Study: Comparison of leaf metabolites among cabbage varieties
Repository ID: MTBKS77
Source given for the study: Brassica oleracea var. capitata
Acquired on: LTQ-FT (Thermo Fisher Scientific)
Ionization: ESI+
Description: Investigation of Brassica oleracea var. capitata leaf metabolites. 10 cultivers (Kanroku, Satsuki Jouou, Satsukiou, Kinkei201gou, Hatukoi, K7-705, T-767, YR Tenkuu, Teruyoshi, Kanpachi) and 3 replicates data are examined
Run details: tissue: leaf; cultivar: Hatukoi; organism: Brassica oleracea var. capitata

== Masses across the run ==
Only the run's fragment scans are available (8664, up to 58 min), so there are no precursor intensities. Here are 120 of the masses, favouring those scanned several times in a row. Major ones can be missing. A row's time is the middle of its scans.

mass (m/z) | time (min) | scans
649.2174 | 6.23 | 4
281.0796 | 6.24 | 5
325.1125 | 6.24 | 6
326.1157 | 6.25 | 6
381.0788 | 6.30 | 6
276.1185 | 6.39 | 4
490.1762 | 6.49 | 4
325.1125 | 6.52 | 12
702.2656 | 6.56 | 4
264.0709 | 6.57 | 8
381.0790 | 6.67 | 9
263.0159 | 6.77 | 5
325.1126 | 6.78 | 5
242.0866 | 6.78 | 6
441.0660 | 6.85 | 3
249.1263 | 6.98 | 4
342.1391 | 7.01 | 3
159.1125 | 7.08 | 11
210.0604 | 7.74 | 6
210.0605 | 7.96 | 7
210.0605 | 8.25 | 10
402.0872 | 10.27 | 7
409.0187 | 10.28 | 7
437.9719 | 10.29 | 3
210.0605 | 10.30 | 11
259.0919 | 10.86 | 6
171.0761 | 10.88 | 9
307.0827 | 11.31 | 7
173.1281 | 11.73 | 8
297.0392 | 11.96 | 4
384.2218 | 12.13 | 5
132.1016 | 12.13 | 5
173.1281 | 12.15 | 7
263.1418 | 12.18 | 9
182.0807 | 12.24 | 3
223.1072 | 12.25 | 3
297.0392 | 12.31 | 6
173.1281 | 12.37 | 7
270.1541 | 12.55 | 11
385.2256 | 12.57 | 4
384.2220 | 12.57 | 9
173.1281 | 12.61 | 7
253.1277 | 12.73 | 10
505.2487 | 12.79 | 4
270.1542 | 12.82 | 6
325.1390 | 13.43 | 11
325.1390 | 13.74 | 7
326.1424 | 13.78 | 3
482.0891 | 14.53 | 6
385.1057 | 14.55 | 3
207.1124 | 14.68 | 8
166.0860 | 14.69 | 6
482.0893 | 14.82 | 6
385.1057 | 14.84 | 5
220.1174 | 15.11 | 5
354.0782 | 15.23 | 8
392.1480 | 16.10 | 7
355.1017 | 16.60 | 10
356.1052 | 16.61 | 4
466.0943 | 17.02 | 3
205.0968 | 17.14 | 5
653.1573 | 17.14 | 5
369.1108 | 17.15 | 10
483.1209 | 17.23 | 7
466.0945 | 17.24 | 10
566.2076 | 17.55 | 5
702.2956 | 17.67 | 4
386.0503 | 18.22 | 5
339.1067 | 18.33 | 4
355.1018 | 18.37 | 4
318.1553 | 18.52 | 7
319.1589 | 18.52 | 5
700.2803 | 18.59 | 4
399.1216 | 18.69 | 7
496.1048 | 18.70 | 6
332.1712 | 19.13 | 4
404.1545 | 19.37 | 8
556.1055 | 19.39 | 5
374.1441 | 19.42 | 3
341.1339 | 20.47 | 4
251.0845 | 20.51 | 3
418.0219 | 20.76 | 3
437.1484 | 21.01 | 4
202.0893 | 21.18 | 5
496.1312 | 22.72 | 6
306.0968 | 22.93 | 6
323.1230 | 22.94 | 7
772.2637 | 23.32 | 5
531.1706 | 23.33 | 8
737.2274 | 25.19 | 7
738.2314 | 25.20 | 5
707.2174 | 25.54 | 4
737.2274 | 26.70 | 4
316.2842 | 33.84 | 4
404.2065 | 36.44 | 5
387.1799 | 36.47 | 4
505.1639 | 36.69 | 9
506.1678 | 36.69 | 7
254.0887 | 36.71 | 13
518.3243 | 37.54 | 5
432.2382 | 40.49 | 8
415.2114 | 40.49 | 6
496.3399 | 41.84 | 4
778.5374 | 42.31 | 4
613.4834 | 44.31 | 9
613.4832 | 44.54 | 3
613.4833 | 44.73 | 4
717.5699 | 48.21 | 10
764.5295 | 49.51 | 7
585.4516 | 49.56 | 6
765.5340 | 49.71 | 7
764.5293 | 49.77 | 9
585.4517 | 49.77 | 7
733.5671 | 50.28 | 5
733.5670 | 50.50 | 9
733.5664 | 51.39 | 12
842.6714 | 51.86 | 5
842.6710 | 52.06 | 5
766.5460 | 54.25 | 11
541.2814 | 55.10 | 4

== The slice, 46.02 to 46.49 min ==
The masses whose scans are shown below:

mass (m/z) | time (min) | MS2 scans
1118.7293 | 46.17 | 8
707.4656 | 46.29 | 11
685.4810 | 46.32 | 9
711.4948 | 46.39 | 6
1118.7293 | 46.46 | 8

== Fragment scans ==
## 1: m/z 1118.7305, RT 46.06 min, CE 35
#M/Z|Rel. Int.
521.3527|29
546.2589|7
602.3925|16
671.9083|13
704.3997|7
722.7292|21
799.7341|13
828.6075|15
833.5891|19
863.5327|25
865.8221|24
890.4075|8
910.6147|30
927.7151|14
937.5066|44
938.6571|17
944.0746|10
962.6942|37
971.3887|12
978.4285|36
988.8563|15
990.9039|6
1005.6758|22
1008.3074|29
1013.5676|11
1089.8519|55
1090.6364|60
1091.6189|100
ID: Ion formula probably C60H96N9O11+. Another ion of the same compound would help confirm this. Much of the strong signal is not assigned to this ion.

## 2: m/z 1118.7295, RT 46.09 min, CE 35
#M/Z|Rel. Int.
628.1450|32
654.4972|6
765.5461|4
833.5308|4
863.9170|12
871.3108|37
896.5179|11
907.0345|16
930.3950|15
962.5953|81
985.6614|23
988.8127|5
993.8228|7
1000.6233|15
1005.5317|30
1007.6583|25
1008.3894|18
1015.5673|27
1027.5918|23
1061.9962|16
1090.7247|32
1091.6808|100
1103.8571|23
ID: Ion formula probably C60H96N9O11+. Another ion of the same compound would help confirm this. Much of the strong signal is not assigned to this ion.

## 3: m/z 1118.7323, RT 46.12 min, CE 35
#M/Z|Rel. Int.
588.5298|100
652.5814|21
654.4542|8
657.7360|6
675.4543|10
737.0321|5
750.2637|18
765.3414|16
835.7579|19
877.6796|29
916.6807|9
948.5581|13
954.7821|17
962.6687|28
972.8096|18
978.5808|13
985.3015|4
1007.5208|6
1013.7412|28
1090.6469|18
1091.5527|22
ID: Ion formula probably C60H96N9O11+. Another ion of the same compound would help confirm this. Much of the strong signal is not assigned to this ion.

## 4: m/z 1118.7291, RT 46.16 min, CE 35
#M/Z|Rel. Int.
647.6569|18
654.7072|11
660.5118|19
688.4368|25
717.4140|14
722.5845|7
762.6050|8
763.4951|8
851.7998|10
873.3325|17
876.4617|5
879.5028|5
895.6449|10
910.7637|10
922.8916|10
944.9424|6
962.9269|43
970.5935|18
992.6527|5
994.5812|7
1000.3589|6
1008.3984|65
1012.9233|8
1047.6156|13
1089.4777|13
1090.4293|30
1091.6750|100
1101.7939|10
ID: Ion formula probably C60H96N9O11+. Another ion of the same compound would help confirm this. Much of the strong signal is not assigned to this ion.

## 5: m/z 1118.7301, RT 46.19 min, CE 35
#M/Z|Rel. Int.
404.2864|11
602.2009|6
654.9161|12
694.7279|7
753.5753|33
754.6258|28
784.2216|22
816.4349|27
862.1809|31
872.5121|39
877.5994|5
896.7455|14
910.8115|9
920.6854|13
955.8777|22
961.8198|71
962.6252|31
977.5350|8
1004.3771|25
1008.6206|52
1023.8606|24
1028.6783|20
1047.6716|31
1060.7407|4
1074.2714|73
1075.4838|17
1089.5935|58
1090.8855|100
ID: Ion formula probably C60H96N9O11+. Another ion of the same compound would help confirm this. Much of the strong signal is not assigned to this ion.

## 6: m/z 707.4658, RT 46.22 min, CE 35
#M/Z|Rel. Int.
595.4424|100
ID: Tentatively the lipid PA 35:3 (C38H69O8P, [M+Na]+). Another ion of the same compound would help confirm this. (p = 0.54).
Annotated peaks:
  595.4424 C33H65NaO5P+

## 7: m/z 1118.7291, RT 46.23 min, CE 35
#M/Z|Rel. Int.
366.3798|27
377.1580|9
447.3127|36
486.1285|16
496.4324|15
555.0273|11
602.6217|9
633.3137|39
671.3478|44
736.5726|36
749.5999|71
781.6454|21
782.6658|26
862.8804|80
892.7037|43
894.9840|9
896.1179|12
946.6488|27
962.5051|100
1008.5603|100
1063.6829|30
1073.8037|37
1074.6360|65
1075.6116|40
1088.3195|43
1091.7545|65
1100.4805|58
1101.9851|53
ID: Ion formula probably C60H96N9O11+. Another ion of the same compound would help confirm this. Much of the strong signal is not assigned to this ion.

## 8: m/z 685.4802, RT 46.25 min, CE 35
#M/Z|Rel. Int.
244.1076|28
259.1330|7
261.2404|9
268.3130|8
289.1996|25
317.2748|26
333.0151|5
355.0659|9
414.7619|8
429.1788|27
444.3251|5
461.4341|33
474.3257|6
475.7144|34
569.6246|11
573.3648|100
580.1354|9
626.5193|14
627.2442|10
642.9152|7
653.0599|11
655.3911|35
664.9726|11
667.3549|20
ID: Ion formula probably C38H70O8P+. This scan alone may not settle the call. Much of the strong signal is not assigned to this ion.

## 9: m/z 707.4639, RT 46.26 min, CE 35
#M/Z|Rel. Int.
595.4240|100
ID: Tentatively the lipid PA 35:3 (C38H69O8P, [M+Na]+). Another ion of the same compound would help confirm this. (p = 0.51)

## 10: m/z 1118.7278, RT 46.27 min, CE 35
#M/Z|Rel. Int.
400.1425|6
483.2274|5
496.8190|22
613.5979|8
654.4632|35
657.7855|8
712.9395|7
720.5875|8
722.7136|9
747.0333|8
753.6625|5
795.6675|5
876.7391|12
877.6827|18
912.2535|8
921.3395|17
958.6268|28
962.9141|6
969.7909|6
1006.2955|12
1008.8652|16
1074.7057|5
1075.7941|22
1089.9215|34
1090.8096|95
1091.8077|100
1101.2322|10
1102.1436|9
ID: Ion formula probably C60H96N9O11+. Another ion of the same compound would help confirm this. Much of the strong signal is not assigned to this ion.

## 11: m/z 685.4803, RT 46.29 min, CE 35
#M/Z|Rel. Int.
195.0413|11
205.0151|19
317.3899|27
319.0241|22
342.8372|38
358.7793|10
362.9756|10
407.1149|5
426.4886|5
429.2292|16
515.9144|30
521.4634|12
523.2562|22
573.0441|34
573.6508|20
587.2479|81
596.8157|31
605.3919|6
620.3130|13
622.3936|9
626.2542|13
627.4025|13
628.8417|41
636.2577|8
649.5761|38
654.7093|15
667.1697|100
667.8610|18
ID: Ion formula probably C38H70O8P+. This scan alone may not settle the call. Much of the strong signal is not assigned to this ion.

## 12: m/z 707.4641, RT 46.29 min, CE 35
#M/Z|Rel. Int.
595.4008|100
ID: Ion formula probably C38H69NaO8P+. Another ion of the same compound would help confirm this.

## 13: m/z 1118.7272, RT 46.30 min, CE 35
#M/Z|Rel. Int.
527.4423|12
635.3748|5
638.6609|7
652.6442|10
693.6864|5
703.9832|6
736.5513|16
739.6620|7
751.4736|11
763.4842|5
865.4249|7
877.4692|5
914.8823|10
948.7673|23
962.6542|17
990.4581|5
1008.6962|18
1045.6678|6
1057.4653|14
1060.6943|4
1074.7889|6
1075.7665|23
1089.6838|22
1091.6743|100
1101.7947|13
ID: Ion formula probably C60H96N9O11+. Another ion of the same compound would help confirm this. Much of the strong signal is not assigned to this ion.

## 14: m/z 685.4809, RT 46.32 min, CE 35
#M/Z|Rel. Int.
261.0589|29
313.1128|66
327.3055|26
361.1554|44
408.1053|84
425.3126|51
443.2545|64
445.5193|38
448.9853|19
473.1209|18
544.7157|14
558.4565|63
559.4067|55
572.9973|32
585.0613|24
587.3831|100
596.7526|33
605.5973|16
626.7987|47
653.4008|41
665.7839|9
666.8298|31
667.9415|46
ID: Ion formula probably C38H70O8P+. This scan alone may not settle the call.

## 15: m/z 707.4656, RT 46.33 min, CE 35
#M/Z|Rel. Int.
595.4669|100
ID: Tentatively the lipid PA 35:3 (C38H69O8P, [M+Na]+). Another ion of the same compound would help confirm this. (p = 0.55)

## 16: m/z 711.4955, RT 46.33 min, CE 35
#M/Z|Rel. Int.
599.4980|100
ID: Ion formula probably C40H72O8P+. (p = 0.55).
Structure candidates for C40H71O8P [M+H]+, most likely first:
  CCC=CCC=CCC=CCCCCCCCCCC(=O)OC(COC(=O)CCCCCCCC=CCCCCCC)COP(=O)(O)OC (13%)
  CCC=CCC=CCC=CCCCCCC(=O)OC(COC(=O)CCCCCCCCCC=CCCCCCCCC)COP(=O)(O)OC (6%)
  CCCCCC=CCC=CCCCCCCCC(=O)OCC(COP(=O)(O)OC)OC(=O)CCCCCCCC=CCC=CCCCCC (6%)
  CCC=CCC=CCC=CCCCCCCCC(=O)OC(COC(=O)CCCCCCCC=CCCCCCCCC)COP(=O)(O)OC (6%)
  CCCCC=CCC=CCCCCCCCC(=O)OCC(COP(=O)(O)OC)OC(=O)CCCCCCCC=CCC=CCCCCCC (4%)
  other (65%)

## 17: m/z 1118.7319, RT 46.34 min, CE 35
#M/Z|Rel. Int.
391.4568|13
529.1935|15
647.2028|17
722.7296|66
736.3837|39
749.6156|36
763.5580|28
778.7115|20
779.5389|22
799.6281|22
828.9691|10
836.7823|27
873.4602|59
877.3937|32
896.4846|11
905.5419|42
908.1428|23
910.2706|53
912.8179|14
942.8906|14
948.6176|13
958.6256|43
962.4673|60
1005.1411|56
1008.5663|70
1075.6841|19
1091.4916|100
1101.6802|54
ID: Ion formula probably C60H96N9O11+. Another ion of the same compound would help confirm this. Much of the strong signal is not assigned to this ion.

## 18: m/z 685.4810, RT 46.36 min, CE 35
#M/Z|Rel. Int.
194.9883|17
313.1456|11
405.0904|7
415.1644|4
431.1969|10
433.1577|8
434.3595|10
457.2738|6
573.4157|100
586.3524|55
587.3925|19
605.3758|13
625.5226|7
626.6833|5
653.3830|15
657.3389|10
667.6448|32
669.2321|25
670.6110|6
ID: Ion formula probably C38H70O8P+. This scan alone may not settle the call. Much of the strong signal is not assigned to this ion.

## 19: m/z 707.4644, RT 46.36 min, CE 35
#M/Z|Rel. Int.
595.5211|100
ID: Ion formula probably C38H69NaO8P+. Another ion of the same compound would help confirm this. Much of the strong signal is not assigned to this ion.

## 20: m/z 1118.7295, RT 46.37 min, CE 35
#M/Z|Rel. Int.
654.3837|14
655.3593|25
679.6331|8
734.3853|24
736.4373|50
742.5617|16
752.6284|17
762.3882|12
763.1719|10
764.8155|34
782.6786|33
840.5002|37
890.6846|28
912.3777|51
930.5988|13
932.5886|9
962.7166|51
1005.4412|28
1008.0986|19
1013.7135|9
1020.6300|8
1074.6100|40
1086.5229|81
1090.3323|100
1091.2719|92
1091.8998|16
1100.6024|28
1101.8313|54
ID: Ion formula probably C60H96N9O11+. Another ion of the same compound would help confirm this. Much of the strong signal is not assigned to this ion.

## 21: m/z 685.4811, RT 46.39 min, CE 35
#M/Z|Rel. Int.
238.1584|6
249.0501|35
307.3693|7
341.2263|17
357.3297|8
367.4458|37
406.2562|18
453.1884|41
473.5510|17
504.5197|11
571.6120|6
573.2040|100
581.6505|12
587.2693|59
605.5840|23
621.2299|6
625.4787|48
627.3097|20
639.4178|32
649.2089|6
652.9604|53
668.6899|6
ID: Ion formula probably C38H70O8P+. This scan alone may not settle the call. Much of the strong signal is not assigned to this ion.

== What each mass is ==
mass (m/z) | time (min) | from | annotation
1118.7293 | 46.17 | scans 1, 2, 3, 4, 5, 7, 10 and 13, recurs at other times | tentatively C60H96N9O11+ (the spectrum may be mixed) (perhaps background, or a peak's tail)
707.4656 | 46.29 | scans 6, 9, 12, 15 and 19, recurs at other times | tentatively PA 35:3, C38H69O8P [M+Na]+ (perhaps background, or a peak's tail)
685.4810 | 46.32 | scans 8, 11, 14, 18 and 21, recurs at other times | tentatively C38H70O8P+ (the spectrum may be mixed) (perhaps background, or a peak's tail)
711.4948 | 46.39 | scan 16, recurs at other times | tentatively C40H72O8P+ (perhaps background, or a peak's tail)
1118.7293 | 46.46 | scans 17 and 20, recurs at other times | tentatively C60H96N9O11+ (the spectrum may be mixed) (perhaps background, or a peak's tail)